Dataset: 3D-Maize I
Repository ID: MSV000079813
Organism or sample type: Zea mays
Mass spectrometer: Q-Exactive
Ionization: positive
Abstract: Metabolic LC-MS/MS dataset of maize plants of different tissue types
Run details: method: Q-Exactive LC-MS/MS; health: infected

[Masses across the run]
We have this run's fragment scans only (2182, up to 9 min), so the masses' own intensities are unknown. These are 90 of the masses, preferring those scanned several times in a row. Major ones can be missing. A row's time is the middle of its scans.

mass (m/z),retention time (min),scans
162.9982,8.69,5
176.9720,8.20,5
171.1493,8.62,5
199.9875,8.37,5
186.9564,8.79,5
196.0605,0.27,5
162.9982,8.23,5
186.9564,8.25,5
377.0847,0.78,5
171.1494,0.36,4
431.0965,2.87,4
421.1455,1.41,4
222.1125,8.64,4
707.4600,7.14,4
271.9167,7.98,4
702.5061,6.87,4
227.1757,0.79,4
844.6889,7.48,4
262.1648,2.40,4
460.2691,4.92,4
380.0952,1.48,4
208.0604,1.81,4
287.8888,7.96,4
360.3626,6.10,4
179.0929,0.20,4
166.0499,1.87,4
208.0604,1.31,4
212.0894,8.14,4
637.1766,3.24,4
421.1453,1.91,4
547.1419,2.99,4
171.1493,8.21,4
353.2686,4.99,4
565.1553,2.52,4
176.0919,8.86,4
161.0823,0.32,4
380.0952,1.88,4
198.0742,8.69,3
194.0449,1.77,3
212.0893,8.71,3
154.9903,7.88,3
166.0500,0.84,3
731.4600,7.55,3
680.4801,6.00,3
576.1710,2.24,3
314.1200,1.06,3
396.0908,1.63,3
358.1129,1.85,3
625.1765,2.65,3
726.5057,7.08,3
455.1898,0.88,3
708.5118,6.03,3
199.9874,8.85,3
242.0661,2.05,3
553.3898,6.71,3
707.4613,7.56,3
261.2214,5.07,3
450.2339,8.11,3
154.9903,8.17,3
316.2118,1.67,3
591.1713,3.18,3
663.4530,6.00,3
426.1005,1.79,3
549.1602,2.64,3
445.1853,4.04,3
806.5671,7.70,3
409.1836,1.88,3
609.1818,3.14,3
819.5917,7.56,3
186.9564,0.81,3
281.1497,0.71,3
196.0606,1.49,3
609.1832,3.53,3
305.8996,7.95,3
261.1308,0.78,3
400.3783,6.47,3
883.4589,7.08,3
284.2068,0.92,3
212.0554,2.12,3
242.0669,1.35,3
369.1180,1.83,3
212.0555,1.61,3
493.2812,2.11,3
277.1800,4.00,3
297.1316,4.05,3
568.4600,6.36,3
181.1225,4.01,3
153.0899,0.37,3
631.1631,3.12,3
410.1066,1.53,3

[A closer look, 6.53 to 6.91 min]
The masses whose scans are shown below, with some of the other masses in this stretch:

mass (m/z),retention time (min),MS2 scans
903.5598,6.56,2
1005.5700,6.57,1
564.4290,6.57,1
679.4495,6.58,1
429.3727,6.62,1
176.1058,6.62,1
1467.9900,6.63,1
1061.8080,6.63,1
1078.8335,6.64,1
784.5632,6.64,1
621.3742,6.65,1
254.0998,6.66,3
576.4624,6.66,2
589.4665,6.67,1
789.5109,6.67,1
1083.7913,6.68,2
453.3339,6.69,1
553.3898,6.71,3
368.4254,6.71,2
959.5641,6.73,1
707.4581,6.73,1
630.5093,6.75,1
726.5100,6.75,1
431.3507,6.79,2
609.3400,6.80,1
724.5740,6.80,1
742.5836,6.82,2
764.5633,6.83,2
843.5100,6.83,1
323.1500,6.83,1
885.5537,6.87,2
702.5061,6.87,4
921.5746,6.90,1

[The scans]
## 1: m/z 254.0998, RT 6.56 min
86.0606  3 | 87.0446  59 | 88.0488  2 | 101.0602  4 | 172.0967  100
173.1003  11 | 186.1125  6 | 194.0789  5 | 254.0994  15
Tentatively 2-[acetyl(2-acetyloxyethyl)amino]ethyl acetate, CC(=O)OCCN(CCOC(C)=O)C(C)=O (C10H17NO5, [M+Na]+). Estimated probability 0.65. Likely class: Carboxylic acids and derivatives.
Peak formulas, by exact mass:
  254.0994 = precursor
  194.0789 = C8H13NNaO3+ (loss of C2H4O2)
  186.1125 = C9H16NO3+ (loss of CHNaO2)
  172.0967 = C8H14NO3+ (loss of C2H3NaO2)
  101.0602 = C5H9O2+ (loss of C5H8NNaO3)
  87.0446 = C4H7O2+ (loss of C6H10NNaO3)
Chance of each structure for C10H17NO5 [M+Na]+:
  2-[acetyl(2-acetyloxyethyl)amino]ethyl acetate, CC(=O)OCCN(CCOC(C)=O)C(C)=O (0.65)
  other (0.35)

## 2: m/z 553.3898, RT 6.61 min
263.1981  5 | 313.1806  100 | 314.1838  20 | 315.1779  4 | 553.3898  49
Likely formula C30H58O5S ([M+Na]+, ion C30H58NaO5S+). Estimated probability 0.71.
Peak formulas, by exact mass:
  553.3898 = precursor
  313.1806 = C15H30NaO3S+
  263.1981 = C15H28NaO2+
Chance of each structure for C30H58O5S [M+Na]+:
  Didodecyl 3,3'-sulphinylbispropionate, CCCCCCCCCCCCOC(=O)CC[S+]([O-])CCC(=O)OCCCCCCCCCCCC (0.37)
  other (0.63)

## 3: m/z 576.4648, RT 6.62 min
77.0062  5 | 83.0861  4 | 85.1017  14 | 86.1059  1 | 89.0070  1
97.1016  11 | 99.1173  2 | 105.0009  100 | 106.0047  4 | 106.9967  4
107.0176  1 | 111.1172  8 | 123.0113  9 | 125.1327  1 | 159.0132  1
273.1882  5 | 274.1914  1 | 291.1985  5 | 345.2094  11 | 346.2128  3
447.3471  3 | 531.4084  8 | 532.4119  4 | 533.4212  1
Likely formula C32H62O5S ([M+NH4]+, ion C32H66NO5S+). Estimated probability 0.81. Likely class: Carboxylic acids and derivatives.
Peak formulas, by exact mass:
  531.4084 = C30H59O5S+ (loss of C2H7N)
  291.1985 = C15H31O3S+
  273.1882 = C15H29O2S+
  123.0113 = C3H7O3S+
  111.1172 = C8H15+
  105.0009 = C3H5O2S+
  97.1016 = C7H13+
  85.1017 = C6H13+
  83.0861 = C6H11+
  77.0062 = C2H5OS+
Chance of each structure for C32H62O5S [M+NH4]+:
  CCCCCCCCCCCCCCOC(=O)CCS(=O)CCC(=O)OCCCCCCCCCCCC (in silico) (0.19)
  other (0.81)

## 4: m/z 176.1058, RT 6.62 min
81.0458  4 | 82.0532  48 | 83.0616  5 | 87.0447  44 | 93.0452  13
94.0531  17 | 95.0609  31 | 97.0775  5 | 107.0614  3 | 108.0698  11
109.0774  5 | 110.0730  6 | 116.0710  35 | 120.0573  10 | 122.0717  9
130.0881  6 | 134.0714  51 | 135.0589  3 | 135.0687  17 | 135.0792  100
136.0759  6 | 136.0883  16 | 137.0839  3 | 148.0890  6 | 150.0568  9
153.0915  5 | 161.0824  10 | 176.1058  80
Fragments with one fitting formula: 136.0759 C8H10NO+, 134.0714 C7H8N3+, 122.0717 C6H8N3+.

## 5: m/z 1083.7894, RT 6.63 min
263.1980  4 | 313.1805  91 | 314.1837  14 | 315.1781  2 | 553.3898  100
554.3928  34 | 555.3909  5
Appears at about the same time as scan 2, and the two masses fit one molecule, C30H58O5S, as [M+Na]+ there and [2M+Na]+ here. So this ion is probably C60H116NaO10S2+.

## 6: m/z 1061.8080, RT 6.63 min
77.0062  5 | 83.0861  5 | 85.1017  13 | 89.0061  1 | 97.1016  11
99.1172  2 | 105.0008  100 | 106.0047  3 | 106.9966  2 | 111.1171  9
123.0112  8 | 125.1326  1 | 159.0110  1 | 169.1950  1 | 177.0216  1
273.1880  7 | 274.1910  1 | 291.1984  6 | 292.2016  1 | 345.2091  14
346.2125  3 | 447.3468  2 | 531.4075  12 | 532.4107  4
Best ion formula, uncertain: C60H117O10S2+. Estimated probability 0.58.
Peak formulas, by exact mass:
  345.2091 = C18H33O4S+
  291.1984 = C15H31O3S+
  273.1880 = C15H29O2S+
  123.0112 = C3H7O3S+
  111.1171 = C8H15+
  105.0008 = C3H5O2S+
  97.1016 = C7H13+
  85.1017 = C6H13+
  83.0861 = C6H11+
  77.0062 = C2H5OS+

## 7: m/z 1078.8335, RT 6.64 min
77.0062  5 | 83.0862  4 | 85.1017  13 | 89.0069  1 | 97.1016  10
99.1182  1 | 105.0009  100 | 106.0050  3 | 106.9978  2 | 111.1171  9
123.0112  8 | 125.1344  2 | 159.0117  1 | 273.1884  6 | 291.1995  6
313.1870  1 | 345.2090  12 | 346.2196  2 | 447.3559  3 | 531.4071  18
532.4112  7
Likely CCCCCCCCCCCCOC(=O)CCSCCC(=O)OCCCCCCC(O)CCCCC or a close isomer (C30H58O5S, [2M+NH4]+). This ion alone may not settle the call. Estimated probability 0.82.
Peak formulas, by exact mass:
  345.2090 = C18H33O4S+
  291.1995 = C15H31O3S+
  273.1884 = C15H29O2S+
  123.0112 = C3H7O3S+
  111.1171 = C8H15+
  105.0009 = C3H5O2S+
  97.1016 = C7H13+
  85.1017 = C6H13+
  77.0062 = C2H5OS+

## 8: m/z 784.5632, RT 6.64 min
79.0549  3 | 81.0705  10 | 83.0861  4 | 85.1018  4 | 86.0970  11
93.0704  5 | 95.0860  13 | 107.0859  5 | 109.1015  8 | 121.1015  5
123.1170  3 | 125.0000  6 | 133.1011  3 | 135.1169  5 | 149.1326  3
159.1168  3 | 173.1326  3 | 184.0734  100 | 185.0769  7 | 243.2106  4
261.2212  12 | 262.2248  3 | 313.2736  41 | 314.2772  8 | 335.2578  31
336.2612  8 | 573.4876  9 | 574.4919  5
Fragments with one fitting formula: 121.1015 C9H13+, 109.1015 C8H13+, 95.0860 C7H11+, 86.0970 C5H12N+, 81.0705 C6H9+. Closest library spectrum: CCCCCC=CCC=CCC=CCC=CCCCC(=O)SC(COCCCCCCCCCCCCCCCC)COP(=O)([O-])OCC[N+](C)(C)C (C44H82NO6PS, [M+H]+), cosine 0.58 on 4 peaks; too weak to name it.

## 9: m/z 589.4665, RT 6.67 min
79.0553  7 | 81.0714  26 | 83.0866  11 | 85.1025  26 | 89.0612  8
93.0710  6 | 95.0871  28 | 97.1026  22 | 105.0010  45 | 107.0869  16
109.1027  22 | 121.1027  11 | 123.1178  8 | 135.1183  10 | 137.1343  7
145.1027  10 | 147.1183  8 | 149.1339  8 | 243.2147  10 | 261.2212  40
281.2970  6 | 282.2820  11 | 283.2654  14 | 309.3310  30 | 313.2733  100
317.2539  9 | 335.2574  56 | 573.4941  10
Fragments with one fitting formula: 123.1178 C9H15+.

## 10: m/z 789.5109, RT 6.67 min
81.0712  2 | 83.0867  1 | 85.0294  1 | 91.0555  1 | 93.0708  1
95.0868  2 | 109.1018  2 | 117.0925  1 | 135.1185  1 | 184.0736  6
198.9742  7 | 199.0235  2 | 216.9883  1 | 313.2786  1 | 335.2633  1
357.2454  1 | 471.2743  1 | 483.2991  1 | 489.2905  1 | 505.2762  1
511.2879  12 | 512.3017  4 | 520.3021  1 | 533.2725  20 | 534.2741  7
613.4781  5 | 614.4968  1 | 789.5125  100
Mass differences fit C6H8O6 to 613.4781. Fragments with one fitting formula: 109.1018 C8H13+.

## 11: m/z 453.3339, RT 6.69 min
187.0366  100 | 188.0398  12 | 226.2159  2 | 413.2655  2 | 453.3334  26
Best ion formula, uncertain: C28H46NaO3+. This ion alone may not settle the call. Estimated probability 0.89.
Peak formulas, by exact mass:
  453.3334 = precursor
  187.0366 = C9H8NaO3+

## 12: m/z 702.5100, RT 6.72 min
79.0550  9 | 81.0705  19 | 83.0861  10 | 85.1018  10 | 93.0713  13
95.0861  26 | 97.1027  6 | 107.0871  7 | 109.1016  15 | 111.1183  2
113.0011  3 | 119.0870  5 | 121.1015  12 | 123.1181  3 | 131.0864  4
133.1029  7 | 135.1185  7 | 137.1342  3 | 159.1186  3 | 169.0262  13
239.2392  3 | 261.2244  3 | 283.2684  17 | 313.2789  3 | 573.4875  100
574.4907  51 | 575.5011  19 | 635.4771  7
Best ion formula, uncertain: C38H73NO8P+. Estimated probability 0.68.
Peak formulas, by exact mass:
  573.4875 = C37H65O4+
  169.0262 = C4H10O5P+
  121.1015 = C9H13+
  109.1016 = C8H13+
  95.0861 = C7H11+
  85.1018 = C6H13+
  83.0861 = C6H11+
  81.0705 = C6H9+
  79.0550 = C6H7+
Chance of each structure for C38H69O8P [M+NH4]+:
  CCC=CCC=CCC=CCCCCCCCC(=O)OC(COC(=O)CCCCCCCCCCCCCCC)COP(=O)(O)OC (0.13)
  other (0.87)

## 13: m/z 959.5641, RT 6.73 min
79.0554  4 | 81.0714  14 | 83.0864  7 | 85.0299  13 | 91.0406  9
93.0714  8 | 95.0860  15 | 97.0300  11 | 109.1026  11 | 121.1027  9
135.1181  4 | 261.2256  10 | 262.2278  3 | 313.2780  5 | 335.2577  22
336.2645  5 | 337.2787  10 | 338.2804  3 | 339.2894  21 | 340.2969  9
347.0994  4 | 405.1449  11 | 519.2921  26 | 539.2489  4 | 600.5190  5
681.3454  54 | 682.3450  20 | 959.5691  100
Fragments with one fitting formula: 95.0860 C7H11+, 83.0864 C6H11+.

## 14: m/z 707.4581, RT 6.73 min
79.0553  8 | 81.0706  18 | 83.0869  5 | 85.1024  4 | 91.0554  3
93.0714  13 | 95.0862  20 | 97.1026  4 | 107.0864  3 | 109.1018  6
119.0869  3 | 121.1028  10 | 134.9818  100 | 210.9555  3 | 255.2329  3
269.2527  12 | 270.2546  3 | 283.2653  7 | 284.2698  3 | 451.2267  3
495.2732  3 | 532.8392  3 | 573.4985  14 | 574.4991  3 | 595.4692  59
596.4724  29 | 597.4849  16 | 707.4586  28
Fragments with one fitting formula: 109.1018 C8H13+, 95.0862 C7H11+, 81.0706 C6H9+.

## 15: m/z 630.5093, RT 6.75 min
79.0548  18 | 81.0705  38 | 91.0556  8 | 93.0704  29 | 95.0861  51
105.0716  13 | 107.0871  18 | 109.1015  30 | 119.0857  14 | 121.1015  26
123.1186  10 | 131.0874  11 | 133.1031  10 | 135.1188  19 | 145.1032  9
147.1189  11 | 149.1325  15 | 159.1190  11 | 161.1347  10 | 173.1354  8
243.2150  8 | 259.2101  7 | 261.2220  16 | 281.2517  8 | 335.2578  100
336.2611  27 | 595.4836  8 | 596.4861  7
Best ion formula, uncertain: C39H68NO5+.
Peak formulas, by exact mass:
  335.2578 = C21H35O3+
  261.2220 = C18H29O+
  149.1325 = C11H17+
  121.1015 = C9H13+
  119.0857 = C9H11+
  109.1015 = C8H13+
  95.0861 = C7H11+
  93.0704 = C7H9+
  81.0705 = C6H9+
  79.0548 = C6H7+

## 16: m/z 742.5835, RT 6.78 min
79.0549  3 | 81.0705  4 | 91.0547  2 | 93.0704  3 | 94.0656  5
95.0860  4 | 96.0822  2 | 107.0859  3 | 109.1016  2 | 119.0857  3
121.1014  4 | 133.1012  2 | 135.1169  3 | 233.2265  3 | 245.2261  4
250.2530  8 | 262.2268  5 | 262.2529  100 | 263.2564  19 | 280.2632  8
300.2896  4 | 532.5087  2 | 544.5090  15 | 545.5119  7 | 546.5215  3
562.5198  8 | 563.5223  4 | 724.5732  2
[M+H]+ of HexCer 36:2;O3, C42H79NO9. Estimated probability 0.97.
Peak formulas, by exact mass:
  563.5223 = C40H67O+
  562.5198 = C36H68NO3+ (loss of C6H12O6)
  544.5090 = C36H66NO2+ (loss of C6H14O7)
  280.2632 = C18H34NO+
  262.2529 = C18H32N+
  250.2530 = C17H32N+
  245.2261 = C18H29+
  121.1014 = C9H13+
  95.0860 = C7H11+
  94.0656 = C6H8N+
  81.0705 = C6H9+

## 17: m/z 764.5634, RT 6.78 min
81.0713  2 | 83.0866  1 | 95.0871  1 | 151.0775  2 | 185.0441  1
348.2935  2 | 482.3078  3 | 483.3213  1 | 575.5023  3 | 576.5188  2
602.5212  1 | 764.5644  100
Elutes with scan 16, and the two masses fit one molecule, C42H79NO9, as [M+H]+ there and [M+Na]+ here. Likely the lipid HexCer 36:2;O3 (C42H79NO9, [M+Na]+). This scan alone may not settle the call. Estimated probability 0.76.
Peak formulas, by exact mass:
  764.5644 = precursor
  576.5188 = C33H70NO6+ (loss of C9H9NaO3)
  483.3213 = C26H45NO7+•
  482.3078 = C24H45NNaO7+
  185.0441 = C8H9O5+
  83.0866 = C6H11+

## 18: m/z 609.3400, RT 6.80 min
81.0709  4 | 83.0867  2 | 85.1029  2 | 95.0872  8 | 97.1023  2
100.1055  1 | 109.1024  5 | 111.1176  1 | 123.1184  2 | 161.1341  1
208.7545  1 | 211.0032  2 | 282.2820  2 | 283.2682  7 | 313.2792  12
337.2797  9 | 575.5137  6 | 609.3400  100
Best ion formula, uncertain: C34H50NaO8+.

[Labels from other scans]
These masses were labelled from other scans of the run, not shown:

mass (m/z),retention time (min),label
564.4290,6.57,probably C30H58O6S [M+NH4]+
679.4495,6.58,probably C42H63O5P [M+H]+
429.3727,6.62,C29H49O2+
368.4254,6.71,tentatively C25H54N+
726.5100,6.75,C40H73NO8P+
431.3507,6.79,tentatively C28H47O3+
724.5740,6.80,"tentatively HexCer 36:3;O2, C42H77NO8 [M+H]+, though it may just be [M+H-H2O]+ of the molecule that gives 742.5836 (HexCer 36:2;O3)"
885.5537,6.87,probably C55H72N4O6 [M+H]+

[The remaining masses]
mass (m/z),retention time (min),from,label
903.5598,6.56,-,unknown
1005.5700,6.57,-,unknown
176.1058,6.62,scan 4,unknown
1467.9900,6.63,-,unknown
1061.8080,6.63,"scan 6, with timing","probably [2M+H]+ of the molecule that gives 1078.8335 (likely CCCCCCCCCCCCOC(=O)CCSCCC(=O)OCCCCCCC(O)CCCCC or an isomer), usually a lab contaminant"
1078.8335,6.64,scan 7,"likely CCCCCCCCCCCCOC(=O)CCSCCC(=O)OCCCCCCC(O)CCCCC or an isomer, C30H58O5S [2M+NH4]+, usually a lab contaminant"
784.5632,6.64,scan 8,unknown
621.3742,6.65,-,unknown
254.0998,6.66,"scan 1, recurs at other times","tentatively 2-[acetyl(2-acetyloxyethyl)amino]ethyl acetate, C10H17NO5 [M+Na]+, usually a lab contaminant (perhaps background, or a peak's tail)"
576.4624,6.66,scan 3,probably C32H62O5S [M+NH4]+
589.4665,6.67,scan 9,unknown
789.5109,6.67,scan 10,unknown
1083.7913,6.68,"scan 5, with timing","probably [2M+Na]+ of the molecule that gives 1078.8335 (likely CCCCCCCCCCCCOC(=O)CCSCCC(=O)OCCCCCCC(O)CCCCC or an isomer), usually a lab contaminant"
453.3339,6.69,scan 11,tentatively C28H46NaO3+
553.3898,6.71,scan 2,probably C30H58O5S [M+Na]+
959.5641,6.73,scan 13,unknown
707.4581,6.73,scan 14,unknown
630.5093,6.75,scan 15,tentatively C39H68NO5+
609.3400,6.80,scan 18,tentatively C34H50NaO8+
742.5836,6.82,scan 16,"HexCer 36:2;O3, C42H79NO9 [M+H]+"
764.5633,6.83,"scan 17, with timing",probably [M+Na]+ of the molecule that gives 742.5836 (HexCer 36:2;O3)
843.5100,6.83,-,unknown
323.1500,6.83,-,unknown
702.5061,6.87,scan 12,tentatively C38H73NO8P+
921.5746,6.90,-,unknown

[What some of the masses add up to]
- At 6.64 min, 3 masses probably come from one molecule, likely CCCCCCCCCCCCOC(=O)CCSCCC(=O)OCCCCCCC(O)CCCCC or an isomer (C30H58O5S), usually a lab contaminant: 1078.8335 [2M+NH4]+, 1061.8080 [2M+H]+ and 1083.7913 [2M+Na]+.
- At 6.82 min, 2 masses probably come from one molecule, HexCer 36:2;O3 (C42H79NO9): 742.5836 [M+H]+ and 764.5633 [M+Na]+.